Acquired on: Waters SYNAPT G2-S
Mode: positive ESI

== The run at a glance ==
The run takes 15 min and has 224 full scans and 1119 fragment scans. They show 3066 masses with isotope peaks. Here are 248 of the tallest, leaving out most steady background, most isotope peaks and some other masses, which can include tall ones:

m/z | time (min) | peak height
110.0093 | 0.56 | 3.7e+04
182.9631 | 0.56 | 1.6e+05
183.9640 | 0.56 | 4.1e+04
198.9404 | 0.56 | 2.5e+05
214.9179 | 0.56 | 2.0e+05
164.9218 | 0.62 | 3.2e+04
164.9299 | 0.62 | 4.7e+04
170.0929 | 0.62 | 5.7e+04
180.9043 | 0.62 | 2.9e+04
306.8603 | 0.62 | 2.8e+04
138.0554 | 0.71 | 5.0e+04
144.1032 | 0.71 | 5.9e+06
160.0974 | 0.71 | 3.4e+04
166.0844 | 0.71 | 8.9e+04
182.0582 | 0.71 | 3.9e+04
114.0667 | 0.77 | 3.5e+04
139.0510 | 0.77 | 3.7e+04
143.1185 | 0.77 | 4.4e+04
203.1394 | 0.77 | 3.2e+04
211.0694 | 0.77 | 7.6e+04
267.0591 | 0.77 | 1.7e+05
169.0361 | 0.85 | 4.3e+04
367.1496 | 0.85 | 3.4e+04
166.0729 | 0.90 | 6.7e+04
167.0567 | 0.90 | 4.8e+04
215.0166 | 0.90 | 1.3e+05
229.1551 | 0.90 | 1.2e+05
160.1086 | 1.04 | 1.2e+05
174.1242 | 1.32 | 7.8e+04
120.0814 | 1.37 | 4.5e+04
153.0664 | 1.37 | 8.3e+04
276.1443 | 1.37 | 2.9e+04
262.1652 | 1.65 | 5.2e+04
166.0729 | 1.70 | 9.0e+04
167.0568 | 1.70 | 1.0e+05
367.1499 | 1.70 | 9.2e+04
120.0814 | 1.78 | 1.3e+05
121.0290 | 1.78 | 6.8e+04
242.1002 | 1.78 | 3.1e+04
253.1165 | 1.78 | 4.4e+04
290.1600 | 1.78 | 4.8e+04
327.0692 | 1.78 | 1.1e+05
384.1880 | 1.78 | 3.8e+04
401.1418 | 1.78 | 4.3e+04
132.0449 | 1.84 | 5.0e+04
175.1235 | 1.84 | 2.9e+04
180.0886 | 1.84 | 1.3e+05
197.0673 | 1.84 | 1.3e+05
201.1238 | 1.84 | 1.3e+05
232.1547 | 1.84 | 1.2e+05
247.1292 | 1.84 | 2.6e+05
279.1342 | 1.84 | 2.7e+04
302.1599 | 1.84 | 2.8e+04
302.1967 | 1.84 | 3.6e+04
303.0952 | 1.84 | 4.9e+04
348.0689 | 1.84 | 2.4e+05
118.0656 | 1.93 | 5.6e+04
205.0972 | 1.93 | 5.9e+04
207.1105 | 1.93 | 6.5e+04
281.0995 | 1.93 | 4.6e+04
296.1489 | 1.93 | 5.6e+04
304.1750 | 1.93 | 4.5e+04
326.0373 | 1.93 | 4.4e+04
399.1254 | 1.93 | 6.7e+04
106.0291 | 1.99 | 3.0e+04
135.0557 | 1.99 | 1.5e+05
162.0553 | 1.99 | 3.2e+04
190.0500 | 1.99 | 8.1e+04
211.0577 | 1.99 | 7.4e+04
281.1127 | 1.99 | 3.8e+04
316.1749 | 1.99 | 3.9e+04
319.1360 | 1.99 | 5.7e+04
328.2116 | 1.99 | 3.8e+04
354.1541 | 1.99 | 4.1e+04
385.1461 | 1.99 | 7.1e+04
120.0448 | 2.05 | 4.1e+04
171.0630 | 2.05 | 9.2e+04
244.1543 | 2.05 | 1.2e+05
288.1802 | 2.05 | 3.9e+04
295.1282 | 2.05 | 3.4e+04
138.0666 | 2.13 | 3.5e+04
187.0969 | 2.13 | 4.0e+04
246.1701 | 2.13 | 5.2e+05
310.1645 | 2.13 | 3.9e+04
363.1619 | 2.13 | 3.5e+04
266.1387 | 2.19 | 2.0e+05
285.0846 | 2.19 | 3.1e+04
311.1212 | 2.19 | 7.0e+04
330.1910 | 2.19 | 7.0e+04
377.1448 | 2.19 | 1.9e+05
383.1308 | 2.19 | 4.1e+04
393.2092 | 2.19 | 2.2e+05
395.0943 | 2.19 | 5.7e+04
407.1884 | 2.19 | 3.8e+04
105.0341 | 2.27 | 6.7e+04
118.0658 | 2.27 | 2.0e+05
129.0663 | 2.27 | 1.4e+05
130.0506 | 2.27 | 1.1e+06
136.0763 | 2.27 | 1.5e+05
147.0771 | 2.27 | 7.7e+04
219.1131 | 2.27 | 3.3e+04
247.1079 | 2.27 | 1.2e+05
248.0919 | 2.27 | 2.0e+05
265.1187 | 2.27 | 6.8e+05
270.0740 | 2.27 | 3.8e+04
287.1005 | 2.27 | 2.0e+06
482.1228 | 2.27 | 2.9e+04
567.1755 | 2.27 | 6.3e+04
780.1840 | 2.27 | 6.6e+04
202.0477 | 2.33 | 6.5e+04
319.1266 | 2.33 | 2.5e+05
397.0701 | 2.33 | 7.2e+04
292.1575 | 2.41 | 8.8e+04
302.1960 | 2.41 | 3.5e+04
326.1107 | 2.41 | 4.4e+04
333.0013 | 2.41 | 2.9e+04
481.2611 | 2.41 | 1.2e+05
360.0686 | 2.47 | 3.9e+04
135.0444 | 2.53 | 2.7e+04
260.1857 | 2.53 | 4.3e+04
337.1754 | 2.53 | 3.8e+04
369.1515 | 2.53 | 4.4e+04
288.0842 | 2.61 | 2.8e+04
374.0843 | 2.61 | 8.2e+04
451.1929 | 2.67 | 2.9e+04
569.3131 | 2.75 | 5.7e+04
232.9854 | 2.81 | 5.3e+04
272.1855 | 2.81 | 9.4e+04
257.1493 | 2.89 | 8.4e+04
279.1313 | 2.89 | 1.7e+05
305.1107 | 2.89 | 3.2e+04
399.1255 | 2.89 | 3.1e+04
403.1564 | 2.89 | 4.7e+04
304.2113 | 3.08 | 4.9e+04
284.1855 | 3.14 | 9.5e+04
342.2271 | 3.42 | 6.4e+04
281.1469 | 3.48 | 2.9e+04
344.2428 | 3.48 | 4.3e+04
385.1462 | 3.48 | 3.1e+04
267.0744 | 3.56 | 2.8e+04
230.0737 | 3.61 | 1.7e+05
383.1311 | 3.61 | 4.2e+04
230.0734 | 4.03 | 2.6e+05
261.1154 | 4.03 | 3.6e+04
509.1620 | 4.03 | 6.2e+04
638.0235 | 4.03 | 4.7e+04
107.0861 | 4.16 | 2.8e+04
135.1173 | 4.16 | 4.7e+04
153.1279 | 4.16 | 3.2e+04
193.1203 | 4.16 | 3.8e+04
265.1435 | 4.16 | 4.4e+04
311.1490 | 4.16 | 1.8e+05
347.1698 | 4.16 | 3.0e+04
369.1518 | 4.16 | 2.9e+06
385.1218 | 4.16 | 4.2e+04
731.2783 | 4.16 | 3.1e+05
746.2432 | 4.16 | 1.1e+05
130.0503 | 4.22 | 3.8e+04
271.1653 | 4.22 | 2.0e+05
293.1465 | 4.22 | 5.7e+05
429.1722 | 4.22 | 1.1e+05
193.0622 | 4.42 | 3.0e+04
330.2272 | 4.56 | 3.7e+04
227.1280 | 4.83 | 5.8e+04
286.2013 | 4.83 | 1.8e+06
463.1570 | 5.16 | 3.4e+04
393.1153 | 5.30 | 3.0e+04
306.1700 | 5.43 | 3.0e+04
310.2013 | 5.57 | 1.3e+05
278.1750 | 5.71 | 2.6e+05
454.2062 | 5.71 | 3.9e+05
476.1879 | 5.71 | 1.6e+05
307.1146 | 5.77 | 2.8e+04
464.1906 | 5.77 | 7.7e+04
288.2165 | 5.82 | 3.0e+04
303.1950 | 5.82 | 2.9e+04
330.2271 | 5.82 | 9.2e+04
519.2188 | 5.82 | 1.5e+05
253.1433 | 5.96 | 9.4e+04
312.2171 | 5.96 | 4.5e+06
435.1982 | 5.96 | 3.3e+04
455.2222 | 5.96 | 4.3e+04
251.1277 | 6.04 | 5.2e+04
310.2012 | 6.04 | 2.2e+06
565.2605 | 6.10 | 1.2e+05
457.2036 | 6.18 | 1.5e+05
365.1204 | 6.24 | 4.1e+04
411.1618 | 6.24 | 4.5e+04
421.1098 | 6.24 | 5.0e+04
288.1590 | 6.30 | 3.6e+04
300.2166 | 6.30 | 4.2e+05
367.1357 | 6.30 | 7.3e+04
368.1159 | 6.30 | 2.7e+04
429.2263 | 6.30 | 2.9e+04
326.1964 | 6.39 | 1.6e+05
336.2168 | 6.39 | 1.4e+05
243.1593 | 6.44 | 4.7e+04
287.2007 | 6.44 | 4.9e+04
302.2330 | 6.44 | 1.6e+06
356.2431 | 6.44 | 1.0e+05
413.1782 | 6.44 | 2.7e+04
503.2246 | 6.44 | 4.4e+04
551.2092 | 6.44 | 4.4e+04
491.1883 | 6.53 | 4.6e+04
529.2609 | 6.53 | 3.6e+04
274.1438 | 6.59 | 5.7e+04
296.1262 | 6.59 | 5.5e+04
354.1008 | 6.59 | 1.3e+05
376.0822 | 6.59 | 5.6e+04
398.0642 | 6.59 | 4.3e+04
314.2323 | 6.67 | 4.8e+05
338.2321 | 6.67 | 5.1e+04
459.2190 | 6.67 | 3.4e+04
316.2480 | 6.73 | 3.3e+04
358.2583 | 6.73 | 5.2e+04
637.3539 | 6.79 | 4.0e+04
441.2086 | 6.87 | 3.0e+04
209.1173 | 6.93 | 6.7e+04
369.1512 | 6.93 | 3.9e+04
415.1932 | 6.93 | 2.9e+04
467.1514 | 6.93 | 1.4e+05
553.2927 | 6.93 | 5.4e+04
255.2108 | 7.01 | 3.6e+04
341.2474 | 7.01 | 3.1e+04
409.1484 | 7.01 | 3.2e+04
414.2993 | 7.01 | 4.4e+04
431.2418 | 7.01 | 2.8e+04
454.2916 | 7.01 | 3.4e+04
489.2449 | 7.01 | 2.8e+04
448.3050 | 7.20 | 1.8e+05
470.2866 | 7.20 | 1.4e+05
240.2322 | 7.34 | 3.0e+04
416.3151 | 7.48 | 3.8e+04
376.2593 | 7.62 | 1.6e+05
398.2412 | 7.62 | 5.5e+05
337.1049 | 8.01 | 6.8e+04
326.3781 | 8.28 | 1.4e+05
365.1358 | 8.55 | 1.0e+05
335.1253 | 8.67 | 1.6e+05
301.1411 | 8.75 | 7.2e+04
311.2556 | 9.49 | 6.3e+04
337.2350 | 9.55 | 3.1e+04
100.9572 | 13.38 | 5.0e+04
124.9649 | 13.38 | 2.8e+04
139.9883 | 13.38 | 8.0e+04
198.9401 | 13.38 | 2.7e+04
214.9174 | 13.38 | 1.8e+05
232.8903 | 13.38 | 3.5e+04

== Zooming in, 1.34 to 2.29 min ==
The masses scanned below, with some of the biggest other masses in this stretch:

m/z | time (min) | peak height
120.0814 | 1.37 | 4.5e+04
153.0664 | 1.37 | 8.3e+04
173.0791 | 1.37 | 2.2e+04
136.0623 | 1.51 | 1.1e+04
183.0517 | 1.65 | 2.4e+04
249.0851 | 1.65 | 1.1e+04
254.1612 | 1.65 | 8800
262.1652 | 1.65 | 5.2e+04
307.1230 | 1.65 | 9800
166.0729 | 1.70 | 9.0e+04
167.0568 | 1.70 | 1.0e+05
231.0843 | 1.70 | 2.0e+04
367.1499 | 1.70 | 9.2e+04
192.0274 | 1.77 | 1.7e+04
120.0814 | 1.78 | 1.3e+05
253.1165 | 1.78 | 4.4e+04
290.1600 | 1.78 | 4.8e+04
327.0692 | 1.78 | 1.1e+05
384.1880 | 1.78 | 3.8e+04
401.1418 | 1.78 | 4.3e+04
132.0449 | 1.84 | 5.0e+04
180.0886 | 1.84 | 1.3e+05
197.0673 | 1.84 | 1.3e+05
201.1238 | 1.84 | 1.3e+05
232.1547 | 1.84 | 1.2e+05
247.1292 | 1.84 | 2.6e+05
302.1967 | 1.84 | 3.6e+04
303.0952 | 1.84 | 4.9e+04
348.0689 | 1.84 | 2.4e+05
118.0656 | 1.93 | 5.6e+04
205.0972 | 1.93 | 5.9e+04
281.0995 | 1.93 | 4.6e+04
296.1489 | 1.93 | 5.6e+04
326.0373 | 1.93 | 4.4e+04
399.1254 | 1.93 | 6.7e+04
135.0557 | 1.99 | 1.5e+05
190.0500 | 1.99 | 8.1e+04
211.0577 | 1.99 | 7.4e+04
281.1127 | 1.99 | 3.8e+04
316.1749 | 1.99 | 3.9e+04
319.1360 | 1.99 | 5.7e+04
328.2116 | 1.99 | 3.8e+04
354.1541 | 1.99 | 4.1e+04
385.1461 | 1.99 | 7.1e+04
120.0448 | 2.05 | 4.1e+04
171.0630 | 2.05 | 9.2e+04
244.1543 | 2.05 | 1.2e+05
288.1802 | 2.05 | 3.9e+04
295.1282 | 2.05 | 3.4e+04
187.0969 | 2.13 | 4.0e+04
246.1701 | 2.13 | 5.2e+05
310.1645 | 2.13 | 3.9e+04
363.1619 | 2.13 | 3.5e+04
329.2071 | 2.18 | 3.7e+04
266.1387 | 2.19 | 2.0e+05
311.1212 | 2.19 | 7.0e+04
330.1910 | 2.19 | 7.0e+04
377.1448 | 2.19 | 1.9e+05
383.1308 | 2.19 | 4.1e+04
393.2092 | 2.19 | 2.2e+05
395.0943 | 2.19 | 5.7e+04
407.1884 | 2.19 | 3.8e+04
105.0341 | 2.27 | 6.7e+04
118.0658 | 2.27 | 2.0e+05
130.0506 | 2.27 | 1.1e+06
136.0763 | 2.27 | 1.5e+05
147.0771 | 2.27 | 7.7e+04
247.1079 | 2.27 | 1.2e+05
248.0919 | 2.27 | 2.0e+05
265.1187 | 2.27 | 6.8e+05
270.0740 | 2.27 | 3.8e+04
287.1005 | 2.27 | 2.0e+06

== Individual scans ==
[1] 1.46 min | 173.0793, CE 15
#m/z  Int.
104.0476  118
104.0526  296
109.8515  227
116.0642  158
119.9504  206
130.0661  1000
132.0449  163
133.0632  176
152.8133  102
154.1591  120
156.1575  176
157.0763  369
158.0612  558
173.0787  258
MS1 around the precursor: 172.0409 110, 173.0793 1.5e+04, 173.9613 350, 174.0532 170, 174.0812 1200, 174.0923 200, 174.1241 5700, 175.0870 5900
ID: Unassigned.

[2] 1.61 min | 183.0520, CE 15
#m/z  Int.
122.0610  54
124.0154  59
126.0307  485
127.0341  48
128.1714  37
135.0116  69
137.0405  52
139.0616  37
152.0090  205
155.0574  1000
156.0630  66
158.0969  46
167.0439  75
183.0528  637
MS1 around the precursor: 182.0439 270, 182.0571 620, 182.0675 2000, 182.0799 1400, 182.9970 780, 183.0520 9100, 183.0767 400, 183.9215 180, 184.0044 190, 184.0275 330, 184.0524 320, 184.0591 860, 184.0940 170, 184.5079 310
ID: C6H7N4O3+; most likely C6H6N4O3 as [M+H]+. No structure assigned. Likely class: Imidazopyrimidines. This scan alone may not settle the call.
Fragment ions: 183.0528 C6H7N4O3+ (precursor); 155.0574 C5H7N4O2+ loss of CO; 126.0307 C4H4N3O2+ loss of C2H3NO
Chance of each structure for C6H6N4O3 [M+H]+: 1-methyluric acid, Cn1c(=O)[nH]c2[nH]c(=O)[nH]c2c1=O (0.44); CN1C(=O)NC(=N)C(=NC=O)C1=O (0.11); 2-methoxy-7,9-dihydro-1H-purine-6,8-dione, COc1nc2[nH]c(=O)[nH]c2c(=O)[nH]1 (0.05); other (0.40)

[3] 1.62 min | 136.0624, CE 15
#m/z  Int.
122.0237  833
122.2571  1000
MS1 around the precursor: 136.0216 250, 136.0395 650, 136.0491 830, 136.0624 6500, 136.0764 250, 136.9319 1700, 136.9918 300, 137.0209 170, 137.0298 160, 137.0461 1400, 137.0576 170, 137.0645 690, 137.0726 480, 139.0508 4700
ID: Ion formula C5H6N5+; adduct and structure open. May be an in-source fragment. Much of the strong signal is not assigned to this ion.

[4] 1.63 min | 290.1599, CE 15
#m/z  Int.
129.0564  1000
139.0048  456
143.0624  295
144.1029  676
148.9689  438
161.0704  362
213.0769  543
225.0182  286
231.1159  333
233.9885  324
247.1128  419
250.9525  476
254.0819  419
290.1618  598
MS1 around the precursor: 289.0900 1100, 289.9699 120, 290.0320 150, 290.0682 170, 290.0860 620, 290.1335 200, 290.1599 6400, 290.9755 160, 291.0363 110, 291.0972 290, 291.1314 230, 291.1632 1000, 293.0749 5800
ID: Ion formula probably C13H24NO6+. This scan alone may not settle the call. Much of the strong signal is not assigned to this ion.

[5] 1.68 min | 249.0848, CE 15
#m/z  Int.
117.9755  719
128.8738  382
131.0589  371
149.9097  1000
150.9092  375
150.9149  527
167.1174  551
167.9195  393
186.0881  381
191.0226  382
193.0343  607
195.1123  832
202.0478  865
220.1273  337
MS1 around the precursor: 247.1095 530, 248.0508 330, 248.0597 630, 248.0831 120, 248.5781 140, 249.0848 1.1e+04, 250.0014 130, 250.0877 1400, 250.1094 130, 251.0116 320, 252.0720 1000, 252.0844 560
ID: Ion formula probably C10H14N2NaO4+. Another ion of the same compound would help confirm this. Much of the strong signal is not assigned to this ion.

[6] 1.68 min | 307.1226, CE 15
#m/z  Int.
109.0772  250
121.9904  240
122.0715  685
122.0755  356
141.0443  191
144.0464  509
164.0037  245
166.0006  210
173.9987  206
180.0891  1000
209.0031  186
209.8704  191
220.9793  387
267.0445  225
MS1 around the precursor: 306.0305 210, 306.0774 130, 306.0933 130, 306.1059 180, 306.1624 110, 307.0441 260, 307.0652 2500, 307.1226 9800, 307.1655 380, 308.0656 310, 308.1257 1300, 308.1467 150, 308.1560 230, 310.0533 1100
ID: Formula candidates: C14H19N4O2S+ 0.14. Fragments with one fitting formula: 109.0772 C6H9N2+.

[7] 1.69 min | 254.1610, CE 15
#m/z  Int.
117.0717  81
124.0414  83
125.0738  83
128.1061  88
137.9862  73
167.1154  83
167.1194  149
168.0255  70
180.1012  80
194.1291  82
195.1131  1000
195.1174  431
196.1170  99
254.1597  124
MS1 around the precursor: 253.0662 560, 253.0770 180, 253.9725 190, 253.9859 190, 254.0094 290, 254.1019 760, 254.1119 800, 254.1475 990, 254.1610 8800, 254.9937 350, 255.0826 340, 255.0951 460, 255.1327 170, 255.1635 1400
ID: Tentatively Verpacamide A, NC(N)=NCCCC1NC(=O)C2CCCN2C1=O or a related isomer (C11H19N5O2, [M+H]+). Likely class: Carboxylic acids and derivatives. This scan alone may not settle the call.
Fragment ions: 254.1597 C11H20N5O2+ (precursor); 195.1131 C10H15N2O2+ loss of CH5N3; 194.1291 C10H16N3O+ loss of CH4N2O; 167.1194 C9H15N2O+ loss of C2H5N3O

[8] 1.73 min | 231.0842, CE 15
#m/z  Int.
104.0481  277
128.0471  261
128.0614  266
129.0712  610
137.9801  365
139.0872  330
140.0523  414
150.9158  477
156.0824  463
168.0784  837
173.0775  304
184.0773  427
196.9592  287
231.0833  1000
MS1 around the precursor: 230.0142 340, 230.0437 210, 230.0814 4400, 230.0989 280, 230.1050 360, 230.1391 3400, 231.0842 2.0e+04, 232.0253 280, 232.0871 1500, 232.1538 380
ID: Fragments with one fitting formula: 129.0712 C10H9+.

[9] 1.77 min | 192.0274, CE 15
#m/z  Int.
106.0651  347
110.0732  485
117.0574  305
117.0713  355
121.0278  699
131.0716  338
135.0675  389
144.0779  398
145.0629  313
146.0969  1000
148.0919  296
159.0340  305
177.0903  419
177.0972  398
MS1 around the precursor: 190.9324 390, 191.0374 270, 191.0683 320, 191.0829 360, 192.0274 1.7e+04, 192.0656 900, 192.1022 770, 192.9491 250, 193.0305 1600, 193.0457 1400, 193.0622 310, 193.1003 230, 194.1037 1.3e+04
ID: Not annotated.

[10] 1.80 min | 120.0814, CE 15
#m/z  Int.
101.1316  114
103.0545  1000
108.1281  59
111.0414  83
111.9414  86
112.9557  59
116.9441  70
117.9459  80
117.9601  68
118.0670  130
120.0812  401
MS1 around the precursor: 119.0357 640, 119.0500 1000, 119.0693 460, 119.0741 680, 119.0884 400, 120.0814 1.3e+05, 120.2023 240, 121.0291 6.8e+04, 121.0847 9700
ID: Ion formula probably C8H10N+.
Fragment ions: 120.0812 C8H10N+ (precursor); 103.0545 C8H7+ loss of NH3

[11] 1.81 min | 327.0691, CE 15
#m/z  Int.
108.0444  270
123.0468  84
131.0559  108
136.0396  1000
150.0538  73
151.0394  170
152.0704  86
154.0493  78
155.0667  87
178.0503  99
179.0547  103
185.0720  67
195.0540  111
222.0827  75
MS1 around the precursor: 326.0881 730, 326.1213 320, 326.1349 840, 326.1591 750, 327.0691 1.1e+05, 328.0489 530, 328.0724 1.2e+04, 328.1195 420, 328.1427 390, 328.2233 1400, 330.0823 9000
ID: Formula candidates: C14H14F2N2O3P+ 0.53. The first would be C14H13F2N2O3P as [M+H]+.

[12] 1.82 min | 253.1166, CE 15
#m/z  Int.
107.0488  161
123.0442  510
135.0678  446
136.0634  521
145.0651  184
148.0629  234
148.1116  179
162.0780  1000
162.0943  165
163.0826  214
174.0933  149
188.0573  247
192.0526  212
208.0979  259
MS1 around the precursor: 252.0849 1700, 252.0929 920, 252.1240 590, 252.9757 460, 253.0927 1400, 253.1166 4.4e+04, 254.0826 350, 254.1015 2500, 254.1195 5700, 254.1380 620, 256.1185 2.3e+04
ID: Ion formula probably C12H17N2O4+. This spectrum alone may not be enough to confirm it.
Fragment ions: 208.0979 C11H14NO3+ loss of CH3NO; 148.1116 C10H14N+; 145.0651 C10H9O+; 123.0442 C7H7O2+; 107.0488 C7H7O+
Chance of each structure for C12H16N2O4 [M+H]+: Ser-phe, NC(CO)C(=O)NC(Cc1ccccc1)C(=O)O (0.16); other (0.84)

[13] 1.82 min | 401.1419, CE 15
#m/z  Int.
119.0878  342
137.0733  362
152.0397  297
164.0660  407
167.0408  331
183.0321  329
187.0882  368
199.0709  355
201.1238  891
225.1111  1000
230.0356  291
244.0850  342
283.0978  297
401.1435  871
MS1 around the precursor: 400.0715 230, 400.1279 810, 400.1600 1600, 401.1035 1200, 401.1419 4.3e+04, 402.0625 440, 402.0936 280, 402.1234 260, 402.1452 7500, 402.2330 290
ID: Mass differences fit C6H8O6 to 225.1111.

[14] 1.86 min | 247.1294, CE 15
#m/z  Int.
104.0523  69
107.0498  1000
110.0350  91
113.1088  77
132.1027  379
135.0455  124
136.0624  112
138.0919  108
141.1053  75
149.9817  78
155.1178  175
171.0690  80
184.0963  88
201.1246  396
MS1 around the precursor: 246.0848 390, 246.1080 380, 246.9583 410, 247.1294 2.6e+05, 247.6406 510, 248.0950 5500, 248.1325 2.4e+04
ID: Ion formula probably C10H19N2O5+. This scan alone may not settle the call.
Fragment ions: 201.1246 C9H17N2O3+ loss of CH2O2; 184.0963 C9H14NO3+ loss of CH5NO2; 155.1178 C8H15N2O+ loss of C2H4O4; 138.0919 C8H12NO+; 135.0455 C8H7O2+; 132.1027 C6H14NO2+; 113.1088 C6H13N2+; 107.0498 C7H7O+

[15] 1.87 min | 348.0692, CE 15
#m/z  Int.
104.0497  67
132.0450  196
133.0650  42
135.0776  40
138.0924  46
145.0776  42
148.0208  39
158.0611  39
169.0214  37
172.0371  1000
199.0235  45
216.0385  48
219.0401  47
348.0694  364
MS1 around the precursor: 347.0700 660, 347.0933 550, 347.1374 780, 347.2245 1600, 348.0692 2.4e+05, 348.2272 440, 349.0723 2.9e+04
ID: C14H15NNaO8+; most likely C14H15NO8 as [M+Na]+. No structure assigned. Likely class: Organooxygen compounds. This scan alone may not settle the call.
Fragment ions: 348.0694 C14H15NNaO8+ (precursor); 199.0235 C8H7O6+; 172.0371 C8H7NNaO2+; 138.0924 C8H12NO+; 133.0650 C9H9O+; 132.0450 C8H6NO+; 104.0497 C7H6N+

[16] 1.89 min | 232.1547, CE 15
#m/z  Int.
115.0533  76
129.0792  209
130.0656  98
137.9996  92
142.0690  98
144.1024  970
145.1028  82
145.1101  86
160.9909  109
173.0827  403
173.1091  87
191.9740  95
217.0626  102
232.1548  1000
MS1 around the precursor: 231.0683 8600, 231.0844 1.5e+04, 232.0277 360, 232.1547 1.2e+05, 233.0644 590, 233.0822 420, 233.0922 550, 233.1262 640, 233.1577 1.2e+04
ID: Ion formula probably C11H22NO4+.
Fragment ions: 232.1548 C11H22NO4+ (precursor); 144.1024 C7H14NO2+ loss of C4H8O2; 130.0656 C9H8N+; 115.0533 C9H7+

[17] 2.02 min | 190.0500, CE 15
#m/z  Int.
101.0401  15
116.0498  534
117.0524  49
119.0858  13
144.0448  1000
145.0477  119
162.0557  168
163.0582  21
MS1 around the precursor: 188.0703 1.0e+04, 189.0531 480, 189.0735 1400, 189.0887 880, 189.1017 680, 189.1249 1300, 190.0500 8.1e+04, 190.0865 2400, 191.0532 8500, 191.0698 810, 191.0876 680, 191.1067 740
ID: [M+H]+ of C10H7NO3, probably Kynurenic acid, O=C(O)c1cc(=O)c2ccccc2[nH]1. Likely class: Quinolines and derivatives.
Fragment ions: 162.0557 C9H8NO2+ loss of CO; 144.0448 C9H6NO+ loss of CH2O2; 116.0498 C8H6N+ loss of C2H2O3
Chance of each structure for C10H7NO3 [M+H]+: Kynurenic acid, O=C(O)c1cc(=O)c2ccccc2[nH]1 (0.89); other (0.11)

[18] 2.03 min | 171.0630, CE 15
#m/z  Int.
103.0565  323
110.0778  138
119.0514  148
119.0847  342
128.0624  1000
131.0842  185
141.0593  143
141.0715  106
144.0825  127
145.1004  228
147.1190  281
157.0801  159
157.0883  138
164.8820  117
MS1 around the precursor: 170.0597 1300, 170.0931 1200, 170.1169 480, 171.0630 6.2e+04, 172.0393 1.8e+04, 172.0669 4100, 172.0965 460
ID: No annotation.

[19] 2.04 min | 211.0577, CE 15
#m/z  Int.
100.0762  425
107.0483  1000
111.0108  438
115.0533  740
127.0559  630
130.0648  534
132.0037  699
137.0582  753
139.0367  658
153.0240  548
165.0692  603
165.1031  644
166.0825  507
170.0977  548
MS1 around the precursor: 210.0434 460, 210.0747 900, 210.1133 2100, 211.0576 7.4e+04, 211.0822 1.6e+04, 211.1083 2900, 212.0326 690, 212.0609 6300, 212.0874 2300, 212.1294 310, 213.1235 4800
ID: Mass differences fit C2H2O3 to 137.0582.

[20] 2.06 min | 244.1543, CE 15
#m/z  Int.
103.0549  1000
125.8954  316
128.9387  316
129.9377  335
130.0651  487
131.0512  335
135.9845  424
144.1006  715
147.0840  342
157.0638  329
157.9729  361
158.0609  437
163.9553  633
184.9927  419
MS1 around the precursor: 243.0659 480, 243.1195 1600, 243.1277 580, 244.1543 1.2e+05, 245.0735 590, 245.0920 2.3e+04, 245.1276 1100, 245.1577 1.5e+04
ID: Ion formula probably C12H22NO4+. This scan alone may not settle the call. Much of the strong signal is not assigned to this ion.

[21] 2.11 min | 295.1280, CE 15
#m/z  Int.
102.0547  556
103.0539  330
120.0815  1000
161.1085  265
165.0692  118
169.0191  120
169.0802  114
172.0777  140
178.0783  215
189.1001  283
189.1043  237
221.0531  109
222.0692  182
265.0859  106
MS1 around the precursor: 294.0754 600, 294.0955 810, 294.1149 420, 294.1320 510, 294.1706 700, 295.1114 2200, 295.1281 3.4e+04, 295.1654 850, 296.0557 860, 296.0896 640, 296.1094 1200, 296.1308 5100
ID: C14H19N2O5+; most likely C14H18N2O5 as [M+H]+. No structure assigned. Likely class: Carboxylic acids and derivatives. This scan alone may not settle the call.
Fragment ions: 165.0692 C13H9+; 161.1085 C10H13N2+; 120.0815 C8H10N+; 103.0539 C8H7+; 102.0547 C4H8NO2+

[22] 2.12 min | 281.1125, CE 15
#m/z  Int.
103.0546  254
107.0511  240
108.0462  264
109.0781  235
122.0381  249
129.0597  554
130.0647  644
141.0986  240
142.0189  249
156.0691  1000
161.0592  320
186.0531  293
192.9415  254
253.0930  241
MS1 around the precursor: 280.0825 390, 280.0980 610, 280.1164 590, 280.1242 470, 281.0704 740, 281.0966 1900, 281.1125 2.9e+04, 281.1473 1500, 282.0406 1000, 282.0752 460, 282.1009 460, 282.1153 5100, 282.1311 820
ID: Ion formula probably C13H17N2O5+. This scan alone may not settle the call.

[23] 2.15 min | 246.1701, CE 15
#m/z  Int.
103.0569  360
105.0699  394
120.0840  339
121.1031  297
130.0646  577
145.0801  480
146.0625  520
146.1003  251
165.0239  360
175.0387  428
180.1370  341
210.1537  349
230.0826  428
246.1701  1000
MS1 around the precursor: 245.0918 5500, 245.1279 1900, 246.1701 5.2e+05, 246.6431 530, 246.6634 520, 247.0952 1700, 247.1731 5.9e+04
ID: Ion formula probably C12H24NO4+. This scan alone may not settle the call. Much of the strong signal is not assigned to this ion.

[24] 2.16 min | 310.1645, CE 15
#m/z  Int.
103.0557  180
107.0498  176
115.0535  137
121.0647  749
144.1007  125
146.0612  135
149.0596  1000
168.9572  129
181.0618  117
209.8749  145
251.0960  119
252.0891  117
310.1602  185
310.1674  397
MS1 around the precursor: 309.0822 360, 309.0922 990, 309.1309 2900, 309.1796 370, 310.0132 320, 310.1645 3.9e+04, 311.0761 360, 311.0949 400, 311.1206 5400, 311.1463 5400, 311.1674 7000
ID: Ion formula probably C16H24NO5+.
Fragment ions: 310.1674 C16H24NO5+ (precursor); 252.0891 C12H14NO5+ loss of C4H10; 149.0596 C9H9O2+; 146.0612 C9H8NO+; 144.1007 C7H14NO2+; 121.0647 C8H9O+; 115.0535 C9H7+; 107.0498 C7H7O+; 103.0557 C8H7+

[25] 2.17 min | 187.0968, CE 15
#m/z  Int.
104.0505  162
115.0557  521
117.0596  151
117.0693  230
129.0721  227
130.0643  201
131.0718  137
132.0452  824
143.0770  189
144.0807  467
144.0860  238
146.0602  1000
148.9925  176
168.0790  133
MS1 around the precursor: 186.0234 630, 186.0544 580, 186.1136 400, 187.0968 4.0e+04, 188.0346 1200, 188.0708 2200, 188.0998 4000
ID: Ion formula probably C9H15O4+. May be an in-source fragment. Much of the strong signal is not assigned to this ion.

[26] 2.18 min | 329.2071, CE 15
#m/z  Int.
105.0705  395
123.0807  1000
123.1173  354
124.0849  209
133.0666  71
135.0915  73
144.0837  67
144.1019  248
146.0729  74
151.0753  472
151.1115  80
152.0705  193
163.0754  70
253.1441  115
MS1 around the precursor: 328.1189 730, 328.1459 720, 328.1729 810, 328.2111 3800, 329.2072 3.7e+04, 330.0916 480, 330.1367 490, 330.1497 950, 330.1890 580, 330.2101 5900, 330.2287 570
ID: Ion formula probably C16H29N2O5+. This scan alone may not settle the call.
Fragment ions: 253.1441 C14H21O4+ loss of C2H8N2O; 163.0754 C10H11O2+; 152.0705 C8H10NO2+; 151.1115 C10H15O+; 151.0753 C9H11O2+; 144.1019 C7H14NO2+; 135.0915 C8H11N2+; 123.1173 C9H15+; 123.0807 C8H11O+; 105.0705 C8H9+
Chance of each structure for C16H28N2O5 [M+H]+: C[N+](C)(C)CC(CC(=O)[O-])OC(=O)CCC(=O)N1CCCCC1 (in silico) (0.13); other (0.87)

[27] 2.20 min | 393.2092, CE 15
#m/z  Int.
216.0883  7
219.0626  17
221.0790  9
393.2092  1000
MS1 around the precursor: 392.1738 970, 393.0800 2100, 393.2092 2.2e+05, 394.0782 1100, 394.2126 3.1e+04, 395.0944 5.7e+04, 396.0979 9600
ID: Ion formula probably C16H34NaO9+. Another ion of the same compound would help confirm this.

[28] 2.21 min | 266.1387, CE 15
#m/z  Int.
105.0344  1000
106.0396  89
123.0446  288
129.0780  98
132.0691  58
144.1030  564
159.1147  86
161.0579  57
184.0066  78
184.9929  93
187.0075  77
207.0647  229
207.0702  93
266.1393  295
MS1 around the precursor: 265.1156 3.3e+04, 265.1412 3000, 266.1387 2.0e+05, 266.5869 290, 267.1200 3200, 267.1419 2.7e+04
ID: Ion formula probably C14H20NO4+.
Fragment ions: 266.1393 C14H20NO4+ (precursor); 207.0647 C11H11O4+ loss of C3H9N; 144.1030 C7H14NO2+; 123.0446 C7H7O2+; 105.0344 C7H5O+

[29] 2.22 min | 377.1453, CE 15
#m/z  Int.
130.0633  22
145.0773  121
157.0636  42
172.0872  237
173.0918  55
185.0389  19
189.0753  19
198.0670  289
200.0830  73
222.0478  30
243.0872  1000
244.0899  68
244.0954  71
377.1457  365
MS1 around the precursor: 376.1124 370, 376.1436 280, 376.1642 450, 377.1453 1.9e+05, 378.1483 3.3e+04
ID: [M+H]+ of C17H20N4O6, probably Riboflavin, Cc1cc2nc3c(=O)[nH]c(=O)nc-3n(CC(O)C(O)C(O)CO)c2cc1C. Likely class: Pteridines and derivatives.
Fragment ions: 377.1457 C17H21N4O6+ (precursor); 200.0830 C11H10N3O+; 198.0670 C11H8N3O+; 172.0872 C10H10N3+; 145.0773 C9H9N2+
Chance of each structure for C17H20N4O6 [M+H]+: Riboflavin, Cc1cc2nc3c(=O)[nH]c(=O)nc-3n(CC(O)C(O)C(O)CO)c2cc1C (0.87); other (0.13)

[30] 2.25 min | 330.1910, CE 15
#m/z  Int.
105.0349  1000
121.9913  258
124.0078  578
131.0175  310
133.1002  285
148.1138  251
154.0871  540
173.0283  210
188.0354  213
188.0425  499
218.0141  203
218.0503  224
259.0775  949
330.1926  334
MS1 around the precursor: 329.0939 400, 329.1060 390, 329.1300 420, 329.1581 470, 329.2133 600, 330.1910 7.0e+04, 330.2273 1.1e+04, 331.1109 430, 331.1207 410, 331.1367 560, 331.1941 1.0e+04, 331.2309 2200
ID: Ion formula C16H28NO6+; adduct and structure open. This scan alone may not settle the call. Much of the strong signal is not assigned to this ion.

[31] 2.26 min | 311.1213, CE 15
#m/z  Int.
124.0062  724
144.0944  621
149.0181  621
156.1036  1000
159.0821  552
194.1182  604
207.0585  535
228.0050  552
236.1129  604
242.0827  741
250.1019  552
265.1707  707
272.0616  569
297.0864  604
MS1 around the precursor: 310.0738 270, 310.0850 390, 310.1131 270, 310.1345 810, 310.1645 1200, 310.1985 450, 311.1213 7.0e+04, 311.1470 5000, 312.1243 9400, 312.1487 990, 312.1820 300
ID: Ion formula probably C12H20N2NaO6+. Another ion of the same compound would help confirm this. Much of the strong signal is not assigned to this ion.

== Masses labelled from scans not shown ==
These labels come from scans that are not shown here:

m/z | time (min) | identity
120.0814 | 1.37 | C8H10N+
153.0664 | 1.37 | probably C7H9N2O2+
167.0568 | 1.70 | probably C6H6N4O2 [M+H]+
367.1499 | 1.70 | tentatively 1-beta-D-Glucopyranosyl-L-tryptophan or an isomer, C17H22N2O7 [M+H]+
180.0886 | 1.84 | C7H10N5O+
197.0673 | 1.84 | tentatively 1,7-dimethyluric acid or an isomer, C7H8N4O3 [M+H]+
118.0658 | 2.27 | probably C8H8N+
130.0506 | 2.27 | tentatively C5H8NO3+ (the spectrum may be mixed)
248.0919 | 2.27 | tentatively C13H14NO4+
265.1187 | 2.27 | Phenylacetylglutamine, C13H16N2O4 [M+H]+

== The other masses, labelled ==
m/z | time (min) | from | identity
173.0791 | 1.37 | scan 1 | unassigned
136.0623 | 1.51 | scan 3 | probably C5H6N5+ (the spectrum may be mixed)
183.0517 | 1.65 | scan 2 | probably C6H6N4O3 [M+H]+
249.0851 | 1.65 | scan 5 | tentatively C10H14N2NaO4+ (the spectrum may be mixed)
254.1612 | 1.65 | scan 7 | tentatively Verpacamide A or an isomer, C11H19N5O2 [M+H]+
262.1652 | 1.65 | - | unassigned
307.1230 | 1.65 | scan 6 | unassigned
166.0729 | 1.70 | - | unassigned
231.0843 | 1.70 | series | likely a PEG-type polymer or detergent, one of a series 44.026 Da apart in neutral mass
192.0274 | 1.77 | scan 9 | unassigned
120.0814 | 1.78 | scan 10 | tentatively C8H10N+
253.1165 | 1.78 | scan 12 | tentatively C12H17N2O4+
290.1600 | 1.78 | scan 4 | tentatively C13H24NO6+ (the spectrum may be mixed)
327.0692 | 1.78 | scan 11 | unassigned
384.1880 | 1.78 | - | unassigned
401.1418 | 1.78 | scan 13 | unassigned
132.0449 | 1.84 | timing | probably an in-source fragment of the molecule that gives 348.0689 (C14H15NO8)
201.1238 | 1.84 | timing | probably an in-source fragment of the molecule that gives 247.1292 (tentatively C10H19N2O5+)
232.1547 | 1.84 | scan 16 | tentatively C11H22NO4+
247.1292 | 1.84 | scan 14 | tentatively C10H19N2O5+
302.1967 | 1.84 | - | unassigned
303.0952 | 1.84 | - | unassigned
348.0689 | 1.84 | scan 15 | probably C14H15NO8 [M+Na]+
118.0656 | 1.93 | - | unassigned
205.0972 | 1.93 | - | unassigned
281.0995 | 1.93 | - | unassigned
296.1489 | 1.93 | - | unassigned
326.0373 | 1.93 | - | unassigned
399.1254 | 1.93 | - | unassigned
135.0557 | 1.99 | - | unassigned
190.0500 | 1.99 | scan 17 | likely Kynurenic acid, C10H7NO3 [M+H]+
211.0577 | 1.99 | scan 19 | unassigned
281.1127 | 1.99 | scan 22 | tentatively C13H17N2O5+
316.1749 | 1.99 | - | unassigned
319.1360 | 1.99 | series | likely a PEG-type polymer or detergent, one of a series 44.026 Da apart in neutral mass
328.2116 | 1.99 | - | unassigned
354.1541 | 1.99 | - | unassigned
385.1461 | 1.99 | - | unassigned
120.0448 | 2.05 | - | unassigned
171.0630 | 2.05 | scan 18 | unassigned
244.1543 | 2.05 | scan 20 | tentatively C12H22NO4+ (the spectrum may be mixed)
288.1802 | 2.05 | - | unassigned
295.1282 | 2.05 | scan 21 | probably C14H18N2O5 [M+H]+
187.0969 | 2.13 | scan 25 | tentatively C9H15O4+ (the spectrum may be mixed)
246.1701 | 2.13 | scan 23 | tentatively C12H24NO4+ (the spectrum may be mixed)
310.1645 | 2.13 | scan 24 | tentatively C16H24NO5+
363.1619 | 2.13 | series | likely a PEG-type polymer or detergent, one of a series 44.026 Da apart in neutral mass
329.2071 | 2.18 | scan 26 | tentatively C16H29N2O5+
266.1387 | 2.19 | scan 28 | tentatively C14H20NO4+
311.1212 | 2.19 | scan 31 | tentatively C12H20N2NaO6+ (the spectrum may be mixed)
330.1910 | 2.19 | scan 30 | probably C16H28NO6+ (the spectrum may be mixed)
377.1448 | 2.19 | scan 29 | likely Riboflavin, C17H20N4O6 [M+H]+
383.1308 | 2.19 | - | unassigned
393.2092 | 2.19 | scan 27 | tentatively C16H34NaO9+
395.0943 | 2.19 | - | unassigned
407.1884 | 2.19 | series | likely a PEG-type polymer or detergent, one of a series 44.026 Da apart in neutral mass
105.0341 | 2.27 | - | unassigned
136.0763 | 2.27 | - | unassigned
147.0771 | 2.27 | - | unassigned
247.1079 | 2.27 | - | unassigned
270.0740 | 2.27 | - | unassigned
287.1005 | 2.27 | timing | probably [M+Na]+ of the molecule that gives 265.1187 (Phenylacetylglutamine)

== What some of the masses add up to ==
- At 1.84 min, 2 masses probably come from one molecule, C14H15NO8: 348.0689 [M+Na]+ and 132.0449 fragment.
- At 2.27 min, 2 masses probably come from one molecule, Phenylacetylglutamine (C13H16N2O4): 265.1187 [M+H]+ and 287.1005 [M+Na]+.